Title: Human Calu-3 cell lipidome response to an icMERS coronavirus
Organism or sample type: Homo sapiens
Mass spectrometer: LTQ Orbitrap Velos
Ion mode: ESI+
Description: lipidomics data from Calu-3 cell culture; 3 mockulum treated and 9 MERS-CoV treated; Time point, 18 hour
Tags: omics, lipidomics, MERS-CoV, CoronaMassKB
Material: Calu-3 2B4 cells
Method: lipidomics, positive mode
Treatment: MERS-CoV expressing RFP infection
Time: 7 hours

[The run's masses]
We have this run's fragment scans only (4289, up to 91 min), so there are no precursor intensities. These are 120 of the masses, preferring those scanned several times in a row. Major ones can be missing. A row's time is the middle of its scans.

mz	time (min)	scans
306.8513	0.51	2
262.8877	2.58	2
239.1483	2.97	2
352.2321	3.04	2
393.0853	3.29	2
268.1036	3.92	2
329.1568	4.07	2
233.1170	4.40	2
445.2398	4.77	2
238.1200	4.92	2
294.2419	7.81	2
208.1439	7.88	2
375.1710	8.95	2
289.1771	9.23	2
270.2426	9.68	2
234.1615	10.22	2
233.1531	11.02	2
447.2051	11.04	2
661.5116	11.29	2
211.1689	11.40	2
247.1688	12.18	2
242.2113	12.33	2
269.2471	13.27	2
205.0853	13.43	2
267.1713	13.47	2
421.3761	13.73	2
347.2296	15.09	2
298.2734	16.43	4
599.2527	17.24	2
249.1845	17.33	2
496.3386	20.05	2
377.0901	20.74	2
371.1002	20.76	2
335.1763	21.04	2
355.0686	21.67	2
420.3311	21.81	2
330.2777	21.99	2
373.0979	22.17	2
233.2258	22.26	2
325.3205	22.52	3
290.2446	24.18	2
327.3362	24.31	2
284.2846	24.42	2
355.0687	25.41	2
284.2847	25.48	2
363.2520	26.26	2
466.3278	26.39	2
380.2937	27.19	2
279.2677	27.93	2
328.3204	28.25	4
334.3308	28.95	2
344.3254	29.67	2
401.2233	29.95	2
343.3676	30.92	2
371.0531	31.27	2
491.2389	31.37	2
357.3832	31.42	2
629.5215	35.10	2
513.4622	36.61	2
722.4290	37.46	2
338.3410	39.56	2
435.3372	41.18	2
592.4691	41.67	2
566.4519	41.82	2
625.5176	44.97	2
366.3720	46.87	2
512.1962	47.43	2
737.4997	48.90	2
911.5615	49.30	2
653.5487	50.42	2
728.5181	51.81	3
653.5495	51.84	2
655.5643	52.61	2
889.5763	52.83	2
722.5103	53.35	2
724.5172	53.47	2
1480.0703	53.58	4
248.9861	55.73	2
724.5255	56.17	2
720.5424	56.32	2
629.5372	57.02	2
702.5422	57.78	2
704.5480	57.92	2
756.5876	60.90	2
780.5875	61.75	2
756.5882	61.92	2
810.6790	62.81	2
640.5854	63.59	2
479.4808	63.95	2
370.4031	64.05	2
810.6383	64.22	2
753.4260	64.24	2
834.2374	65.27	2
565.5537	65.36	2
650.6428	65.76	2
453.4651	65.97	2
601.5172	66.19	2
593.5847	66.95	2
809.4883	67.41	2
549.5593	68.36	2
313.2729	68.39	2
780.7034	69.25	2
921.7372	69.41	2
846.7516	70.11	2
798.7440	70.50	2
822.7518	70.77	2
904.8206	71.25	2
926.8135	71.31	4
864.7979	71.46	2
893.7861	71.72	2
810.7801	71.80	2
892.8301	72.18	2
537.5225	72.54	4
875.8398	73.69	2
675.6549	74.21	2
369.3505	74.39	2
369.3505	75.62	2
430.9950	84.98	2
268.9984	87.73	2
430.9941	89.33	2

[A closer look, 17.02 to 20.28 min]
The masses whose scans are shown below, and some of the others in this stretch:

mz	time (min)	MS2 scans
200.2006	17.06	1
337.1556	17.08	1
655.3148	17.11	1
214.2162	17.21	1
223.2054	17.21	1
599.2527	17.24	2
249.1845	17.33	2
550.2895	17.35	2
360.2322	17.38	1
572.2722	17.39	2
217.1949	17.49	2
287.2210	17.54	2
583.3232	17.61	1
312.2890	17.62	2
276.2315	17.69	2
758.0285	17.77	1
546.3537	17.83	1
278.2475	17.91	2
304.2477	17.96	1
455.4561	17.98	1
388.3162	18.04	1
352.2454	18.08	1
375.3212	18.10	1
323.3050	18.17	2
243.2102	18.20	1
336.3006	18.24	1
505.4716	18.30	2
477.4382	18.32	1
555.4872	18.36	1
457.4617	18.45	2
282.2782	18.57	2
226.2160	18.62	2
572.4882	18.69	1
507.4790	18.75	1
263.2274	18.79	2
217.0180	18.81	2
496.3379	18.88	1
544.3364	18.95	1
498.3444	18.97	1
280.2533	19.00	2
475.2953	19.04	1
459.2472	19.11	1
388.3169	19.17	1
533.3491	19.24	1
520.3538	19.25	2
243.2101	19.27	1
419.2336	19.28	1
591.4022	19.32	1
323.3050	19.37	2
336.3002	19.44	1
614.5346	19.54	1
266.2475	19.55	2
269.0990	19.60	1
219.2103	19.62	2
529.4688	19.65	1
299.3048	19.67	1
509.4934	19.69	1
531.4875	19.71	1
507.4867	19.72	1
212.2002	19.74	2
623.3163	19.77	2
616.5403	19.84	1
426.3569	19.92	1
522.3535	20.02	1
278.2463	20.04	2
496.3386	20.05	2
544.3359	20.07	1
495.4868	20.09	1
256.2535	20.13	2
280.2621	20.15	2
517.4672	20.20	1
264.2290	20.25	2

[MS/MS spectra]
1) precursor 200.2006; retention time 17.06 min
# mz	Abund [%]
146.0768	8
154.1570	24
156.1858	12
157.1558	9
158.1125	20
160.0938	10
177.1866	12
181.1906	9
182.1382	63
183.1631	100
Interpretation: Tentative composition C12H26NO+.

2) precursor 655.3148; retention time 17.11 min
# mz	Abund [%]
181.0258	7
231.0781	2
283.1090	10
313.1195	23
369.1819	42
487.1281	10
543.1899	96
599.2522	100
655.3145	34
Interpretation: Losses from the precursor: C4H8 to 599.2522. Ranked ion formulas (unconfirmed): C40H44N2NaO5+ 0.19.

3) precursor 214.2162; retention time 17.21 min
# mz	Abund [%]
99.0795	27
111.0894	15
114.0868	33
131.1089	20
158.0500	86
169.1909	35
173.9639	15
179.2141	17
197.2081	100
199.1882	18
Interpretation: Unknown.

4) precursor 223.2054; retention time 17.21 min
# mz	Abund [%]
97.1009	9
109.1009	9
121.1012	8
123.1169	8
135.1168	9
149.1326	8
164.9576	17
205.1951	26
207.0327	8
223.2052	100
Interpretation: Ion C15H27O+, likely [M+H]+ of C15H26O; structure open.
Fragment ions: 223.2052 C15H27O+ precursor | 205.1951 C15H25+ (loss of H2O) | 149.1326 C11H17+ (loss of C4H10O) | 135.1168 C10H15+ (loss of C5H12O) | 123.1169 C9H15+ | 121.1012 C9H13+ | 109.1009 C8H13+ | 97.1009 C7H13+

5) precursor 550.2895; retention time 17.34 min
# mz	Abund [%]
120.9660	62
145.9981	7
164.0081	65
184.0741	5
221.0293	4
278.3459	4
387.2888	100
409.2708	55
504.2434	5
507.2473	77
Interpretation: Likely the lipid LPE 22:5 (C27H46NO7P, [M+Na]+).
Fragment ions: 507.2473 C25H41NaO7P+ (loss of C2H5N) | 387.2888 C25H39O3+ | 164.0081 C2H8NNaO4P+ | 145.9981 C2H6NNaO3P+

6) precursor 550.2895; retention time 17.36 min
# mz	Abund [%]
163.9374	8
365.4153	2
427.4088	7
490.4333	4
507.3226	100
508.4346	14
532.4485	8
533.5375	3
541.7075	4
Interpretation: The ion is C27H46NNaO7P+. A better scan would help confirm this. Much of the strong signal is not assigned to this ion.

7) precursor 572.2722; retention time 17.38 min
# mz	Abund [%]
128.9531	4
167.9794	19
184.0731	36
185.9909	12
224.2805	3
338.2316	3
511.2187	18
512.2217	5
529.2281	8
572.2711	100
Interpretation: Appears at about the same time as scan 5, and the two masses fit one molecule, C27H46NO7P, as [M+Na]+ there and [M+2Na-H]+ here. From this scan alone: Ranked ion formulas (unconfirmed): C31H39N3NaO6+ 0.14.

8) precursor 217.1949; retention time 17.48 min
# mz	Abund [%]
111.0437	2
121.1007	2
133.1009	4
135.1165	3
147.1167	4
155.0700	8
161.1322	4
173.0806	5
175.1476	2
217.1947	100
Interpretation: The ion is C16H25+.
Fragment ions: 217.1947 C16H25+ precursor | 175.1476 C13H19+ (loss of C3H6) | 161.1322 C12H17+ (loss of C4H8) | 147.1167 C11H15+ (loss of C5H10) | 135.1165 C10H15+ (loss of C6H10) | 133.1009 C10H13+ (loss of C6H12) | 121.1007 C9H13+ (loss of C7H12)

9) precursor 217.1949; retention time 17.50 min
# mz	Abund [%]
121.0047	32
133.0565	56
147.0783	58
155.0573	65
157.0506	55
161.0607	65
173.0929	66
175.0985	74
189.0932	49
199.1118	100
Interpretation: The ion is C16H25+. A better scan would help confirm this. Much of the strong signal is not assigned to this ion.

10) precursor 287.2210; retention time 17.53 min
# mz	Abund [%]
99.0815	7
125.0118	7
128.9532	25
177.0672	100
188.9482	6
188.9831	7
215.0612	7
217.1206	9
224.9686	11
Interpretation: Tentative composition C16H31O4+. A better scan would help confirm this.

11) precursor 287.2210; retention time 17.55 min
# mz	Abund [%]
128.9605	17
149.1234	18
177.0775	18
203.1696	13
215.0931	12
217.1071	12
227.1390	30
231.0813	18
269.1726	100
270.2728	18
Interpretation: Tentative composition C16H31O4+. A better scan would help confirm this. Much of the strong signal is not assigned to this ion.

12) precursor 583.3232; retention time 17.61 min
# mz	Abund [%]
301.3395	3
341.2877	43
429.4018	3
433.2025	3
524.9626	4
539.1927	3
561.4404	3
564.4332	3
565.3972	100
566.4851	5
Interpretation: Tentative composition C32H48NaO8+. A better scan would help confirm this. Much of the strong signal is not assigned to this ion.

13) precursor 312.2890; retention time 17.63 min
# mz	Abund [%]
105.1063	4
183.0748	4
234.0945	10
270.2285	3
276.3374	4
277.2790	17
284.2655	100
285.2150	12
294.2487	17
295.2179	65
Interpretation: Tentative composition C19H38NO2+. Much of the strong signal is not assigned to this ion.

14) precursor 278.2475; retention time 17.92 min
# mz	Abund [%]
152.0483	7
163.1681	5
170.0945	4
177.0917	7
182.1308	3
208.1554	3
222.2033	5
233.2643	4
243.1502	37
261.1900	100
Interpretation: The ion is C18H32NO+. A better scan would help confirm this. Much of the strong signal is not assigned to this ion.

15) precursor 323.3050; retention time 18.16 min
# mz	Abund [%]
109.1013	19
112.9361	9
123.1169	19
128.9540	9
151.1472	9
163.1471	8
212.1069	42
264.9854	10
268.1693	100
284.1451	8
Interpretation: Tentative composition C20H39N2O+. A better scan would help confirm this.

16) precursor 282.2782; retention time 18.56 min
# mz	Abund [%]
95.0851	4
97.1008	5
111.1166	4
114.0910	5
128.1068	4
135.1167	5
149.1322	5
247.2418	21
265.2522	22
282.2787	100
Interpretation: A weak lead: FA 18:1 amide, C18H35NO, [M+H]+.
Fragment ions: 282.2787 C18H36NO+ precursor | 265.2522 C18H33O+ (loss of NH3) | 247.2418 C18H31+ (loss of H2O + NH3) | 149.1322 C11H17+ | 135.1167 C10H15+ | 128.1068 C7H14NO+ | 114.0910 C6H12NO+ | 111.1166 C8H15+ | 97.1008 C7H13+ | 95.0851 C7H11+

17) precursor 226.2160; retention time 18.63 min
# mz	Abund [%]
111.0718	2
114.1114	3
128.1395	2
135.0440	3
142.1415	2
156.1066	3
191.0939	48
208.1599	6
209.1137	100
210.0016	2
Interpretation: The ion is C14H28NO+. A better scan would help confirm this. Much of the strong signal is not assigned to this ion.

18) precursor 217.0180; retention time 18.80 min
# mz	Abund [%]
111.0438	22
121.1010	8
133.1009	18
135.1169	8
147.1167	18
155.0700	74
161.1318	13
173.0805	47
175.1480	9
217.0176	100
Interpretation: Low-mass fragments fit 111.0438 C6H7O2+.

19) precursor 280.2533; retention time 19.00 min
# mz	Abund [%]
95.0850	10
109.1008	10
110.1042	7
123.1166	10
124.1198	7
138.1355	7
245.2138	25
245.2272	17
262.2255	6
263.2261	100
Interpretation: Losses from the precursor: NH3 to 263.2261.

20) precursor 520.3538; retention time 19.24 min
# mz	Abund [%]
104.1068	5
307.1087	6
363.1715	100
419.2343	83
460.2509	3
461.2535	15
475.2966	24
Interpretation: Tentatively bis(2,4-ditert-butylphenyl) ethyl phosphate, CCOP(=O)(Oc1ccc(C(C)(C)C)cc1C(C)(C)C)Oc1ccc(C(C)(C)C)cc1C(C)(C)C (C30H47O4P, [M+NH4]+).
Fragment ions: 475.2966 C28H44O4P+ (loss of C2H7N) | 419.2343 C24H36O4P+ | 363.1715 C20H28O4P+ | 307.1087 C16H20O4P+
Possible structures for C30H47O4P [M+NH4]+ (probability): bis(2,4-ditert-butylphenyl) ethyl phosphate, CCOP(=O)(Oc1ccc(C(C)(C)C)cc1C(C)(C)C)Oc1ccc(C(C)(C)C)cc1C(C)(C)C (63%) | none of these (37%)

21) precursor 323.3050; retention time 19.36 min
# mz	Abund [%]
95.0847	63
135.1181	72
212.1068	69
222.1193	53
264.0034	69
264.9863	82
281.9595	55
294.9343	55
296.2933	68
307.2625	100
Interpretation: The ion is C20H39N2O+. A better scan would help confirm this. Much of the strong signal is not assigned to this ion.

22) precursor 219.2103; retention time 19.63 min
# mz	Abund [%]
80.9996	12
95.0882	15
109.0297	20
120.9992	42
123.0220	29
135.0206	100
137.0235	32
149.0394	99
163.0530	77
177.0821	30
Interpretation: The ion is C16H27+. A better scan would help confirm this. Much of the strong signal is not assigned to this ion.

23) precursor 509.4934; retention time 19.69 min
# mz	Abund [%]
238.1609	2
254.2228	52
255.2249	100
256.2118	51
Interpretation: Tentative composition C32H63N2O2+. What was isolated is the M+2 isotope of that ion.

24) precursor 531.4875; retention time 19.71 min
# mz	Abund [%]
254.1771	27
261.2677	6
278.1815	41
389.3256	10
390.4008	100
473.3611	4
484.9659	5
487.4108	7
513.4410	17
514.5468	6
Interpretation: Tentative composition C34H63N2O2+. A better scan would help confirm this. Much of the strong signal is not assigned to this ion.

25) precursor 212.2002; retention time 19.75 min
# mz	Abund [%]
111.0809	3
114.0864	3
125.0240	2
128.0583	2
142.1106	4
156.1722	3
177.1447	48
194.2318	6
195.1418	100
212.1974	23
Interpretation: The ion is C13H26NO+. A better scan would help confirm this. Much of the strong signal is not assigned to this ion.

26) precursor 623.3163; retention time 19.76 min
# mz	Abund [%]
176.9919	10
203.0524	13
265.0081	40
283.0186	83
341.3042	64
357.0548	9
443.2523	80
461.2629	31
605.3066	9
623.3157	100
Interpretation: Likely the lipid LPI 18:0 (C27H53O12P, [M+Na]+).
Fragment ions: 623.3157 C27H53NaO12P+ precursor | 605.3066 C27H51NaO11P+ (loss of H2O) | 461.2629 C21H43NaO7P+ | 443.2523 C21H41NaO6P+ | 357.0548 C9H19NaO11P+ | 341.3042 C21H41O3+ | 283.0186 C6H13NaO9P+ | 265.0081 C6H11NaO8P+ | 203.0524 C6H12NaO6+ | 176.9919 C3H7NaO5P+

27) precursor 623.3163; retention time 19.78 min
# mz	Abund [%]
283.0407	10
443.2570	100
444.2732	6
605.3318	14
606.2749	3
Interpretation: The ion is C27H53NaO12P+. A better scan would help confirm this.

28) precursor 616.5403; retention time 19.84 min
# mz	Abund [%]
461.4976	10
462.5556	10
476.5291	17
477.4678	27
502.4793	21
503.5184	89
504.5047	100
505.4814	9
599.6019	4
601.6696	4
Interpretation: Likely inorganic or metal-containing ion. A better scan would help confirm this.

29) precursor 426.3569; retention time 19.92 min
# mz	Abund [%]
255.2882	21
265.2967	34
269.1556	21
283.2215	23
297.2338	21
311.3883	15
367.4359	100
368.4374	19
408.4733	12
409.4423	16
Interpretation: Tentative composition C25H48NO4+. A better scan would help confirm this.

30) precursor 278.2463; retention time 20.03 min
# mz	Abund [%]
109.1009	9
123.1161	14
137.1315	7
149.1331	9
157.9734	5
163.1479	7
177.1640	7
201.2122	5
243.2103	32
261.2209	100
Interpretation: Losses from the precursor: NH3 to 261.2209, H2O + NH3 to 243.2103. Ranked ion formulas (unconfirmed): C18H32NO+ 0.86. Top candidate: [M+H]+ of C18H31NO. Assuming C18H32NO+: fragments: 261.2209 C18H29O+, 243.2103 C18H27+, 177.1640 C13H21+, 163.1479 C12H19+, 149.1331 C11H17+, 137.1315 C10H17+, 123.1161 C9H15+, 109.1009 C8H13+.

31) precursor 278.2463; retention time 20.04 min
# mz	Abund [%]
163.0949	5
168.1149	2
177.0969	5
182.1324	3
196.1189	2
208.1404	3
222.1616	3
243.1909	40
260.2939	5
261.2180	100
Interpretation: The ion is C18H32NO+. A better scan would help confirm this.

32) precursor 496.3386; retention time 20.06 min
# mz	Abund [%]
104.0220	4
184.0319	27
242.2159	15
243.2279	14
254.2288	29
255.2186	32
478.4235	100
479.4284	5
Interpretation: Tentative composition C24H51NO7P+. A better scan would help confirm this. Much of the strong signal is not assigned to this ion.

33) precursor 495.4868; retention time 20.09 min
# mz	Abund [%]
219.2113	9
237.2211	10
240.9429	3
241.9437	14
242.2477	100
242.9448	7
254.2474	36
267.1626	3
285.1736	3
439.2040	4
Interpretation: Tentative composition C31H63N2O2+.
Fragment ions: 254.2474 C16H32NO+ | 242.2477 C15H32NO+ | 237.2211 C16H29O+ | 219.2113 C16H27+
Possible structures for C31H62N2O2 [M+H]+ (probability): N-[(pentadecanoylamino)methyl]pentadecanamide, CCCCCCCCCCCCCCC(=O)NCNC(=O)CCCCCCCCCCCCCC (24%) | none of these (76%)

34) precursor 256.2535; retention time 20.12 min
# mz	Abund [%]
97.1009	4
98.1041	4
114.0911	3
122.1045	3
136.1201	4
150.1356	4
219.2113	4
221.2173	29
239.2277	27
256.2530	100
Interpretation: Losses from the precursor: NH3 to 239.2277, H2O + NH3 to 221.2173.

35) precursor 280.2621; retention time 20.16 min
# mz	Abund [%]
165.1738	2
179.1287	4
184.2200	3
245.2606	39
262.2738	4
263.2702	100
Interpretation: Tentative composition C18H34NO+. A better scan would help confirm this. Much of the strong signal is not assigned to this ion.

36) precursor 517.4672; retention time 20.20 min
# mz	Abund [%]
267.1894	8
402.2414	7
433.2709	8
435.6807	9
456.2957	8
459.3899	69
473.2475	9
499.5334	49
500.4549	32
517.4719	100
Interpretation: Tentative composition C31H62N2NaO2+. This ion alone may not settle the call.

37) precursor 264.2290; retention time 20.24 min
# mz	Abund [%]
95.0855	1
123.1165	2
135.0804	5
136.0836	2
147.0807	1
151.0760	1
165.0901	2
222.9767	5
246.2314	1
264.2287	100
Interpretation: Unassigned.

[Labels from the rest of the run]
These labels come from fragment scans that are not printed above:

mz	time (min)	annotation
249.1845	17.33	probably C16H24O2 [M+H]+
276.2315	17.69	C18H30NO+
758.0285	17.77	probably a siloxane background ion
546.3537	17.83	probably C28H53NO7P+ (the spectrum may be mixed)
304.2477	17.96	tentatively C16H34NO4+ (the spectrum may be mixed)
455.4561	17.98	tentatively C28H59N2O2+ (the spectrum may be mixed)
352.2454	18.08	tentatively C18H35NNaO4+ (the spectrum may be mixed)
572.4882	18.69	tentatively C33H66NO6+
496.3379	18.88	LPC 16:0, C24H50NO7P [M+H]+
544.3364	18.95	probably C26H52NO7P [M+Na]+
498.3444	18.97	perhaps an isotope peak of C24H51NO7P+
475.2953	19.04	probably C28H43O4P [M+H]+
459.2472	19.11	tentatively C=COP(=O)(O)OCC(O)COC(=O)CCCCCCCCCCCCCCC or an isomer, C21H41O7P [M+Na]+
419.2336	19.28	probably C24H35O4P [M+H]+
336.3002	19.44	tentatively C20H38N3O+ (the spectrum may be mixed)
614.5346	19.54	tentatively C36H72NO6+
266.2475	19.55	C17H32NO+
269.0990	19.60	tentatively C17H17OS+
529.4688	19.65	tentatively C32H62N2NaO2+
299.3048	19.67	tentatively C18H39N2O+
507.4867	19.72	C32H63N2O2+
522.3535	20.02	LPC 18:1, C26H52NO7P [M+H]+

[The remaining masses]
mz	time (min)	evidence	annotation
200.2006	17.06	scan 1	tentatively C12H26NO+
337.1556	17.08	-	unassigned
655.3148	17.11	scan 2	unassigned
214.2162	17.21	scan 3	unassigned
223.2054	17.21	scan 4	probably C15H26O [M+H]+
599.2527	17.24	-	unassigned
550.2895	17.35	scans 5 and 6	likely LPE 22:5, C27H46NO7P [M+Na]+
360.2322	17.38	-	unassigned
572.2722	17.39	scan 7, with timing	probably [M+2Na-H]+ of the molecule that gives 550.2895 (likely LPE 22:5)
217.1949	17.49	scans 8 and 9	C16H25+
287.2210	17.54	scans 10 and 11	tentatively C16H31O4+
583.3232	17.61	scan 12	tentatively C32H48NaO8+ (the spectrum may be mixed)
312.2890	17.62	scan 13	tentatively C19H38NO2+ (the spectrum may be mixed)
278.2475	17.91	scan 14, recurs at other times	probably C18H32NO+ (the spectrum may be mixed) (perhaps background, or a peak's tail)
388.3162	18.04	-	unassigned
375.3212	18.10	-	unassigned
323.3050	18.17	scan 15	tentatively C20H39N2O+
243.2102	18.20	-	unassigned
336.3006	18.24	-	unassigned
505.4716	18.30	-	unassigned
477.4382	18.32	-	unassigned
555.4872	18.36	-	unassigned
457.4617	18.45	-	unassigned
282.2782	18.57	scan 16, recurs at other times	tentatively FA 18:1 amide, C18H35NO [M+H]+, usually a lab contaminant (perhaps background, or a peak's tail)
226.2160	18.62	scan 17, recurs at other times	probably C14H28NO+ (the spectrum may be mixed) (perhaps background, or a peak's tail)
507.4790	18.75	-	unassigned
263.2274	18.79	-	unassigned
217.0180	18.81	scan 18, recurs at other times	unassigned (perhaps background, or a peak's tail)
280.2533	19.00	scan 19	unassigned
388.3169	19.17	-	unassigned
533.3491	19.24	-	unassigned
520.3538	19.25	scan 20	tentatively bis(2,4-ditert-butylphenyl) ethyl phosphate, C30H47O4P [M+NH4]+, usually a lab contaminant
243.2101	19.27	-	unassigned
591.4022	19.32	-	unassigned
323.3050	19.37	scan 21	probably C20H39N2O+ (the spectrum may be mixed)
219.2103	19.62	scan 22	probably C16H27+ (the spectrum may be mixed)
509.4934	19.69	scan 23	perhaps an isotope peak of C32H63N2O2+
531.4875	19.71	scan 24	tentatively C34H63N2O2+ (the spectrum may be mixed)
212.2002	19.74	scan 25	probably C13H26NO+ (the spectrum may be mixed)
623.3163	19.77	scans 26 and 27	likely LPI 18:0, C27H53O12P [M+Na]+
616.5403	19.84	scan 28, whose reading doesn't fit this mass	unassigned
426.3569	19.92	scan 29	tentatively C25H48NO4+
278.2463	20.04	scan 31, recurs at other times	probably C18H32NO+ (perhaps background, or a peak's tail)
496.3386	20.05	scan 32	tentatively C24H51NO7P+ (the spectrum may be mixed)
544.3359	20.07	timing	probably [M+Na]+ of the molecule that gives 522.3535 (LPC 18:1)
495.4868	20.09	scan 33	tentatively C31H63N2O2+
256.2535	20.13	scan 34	unassigned
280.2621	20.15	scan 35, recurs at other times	tentatively C18H34NO+ (the spectrum may be mixed) (perhaps background, or a peak's tail)
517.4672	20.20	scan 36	tentatively C31H62N2NaO2+
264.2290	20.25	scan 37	unassigned

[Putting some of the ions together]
- At 17.35 min, 2 masses probably come from one molecule, likely LPE 22:5 (C27H46NO7P): 550.2895 [M+Na]+ and 572.2722 [M+2Na-H]+.
- At 20.02 min, 2 masses probably come from one molecule, LPC 18:1 (C26H52NO7P): 522.3535 [M+H]+ and 544.3359 [M+Na]+.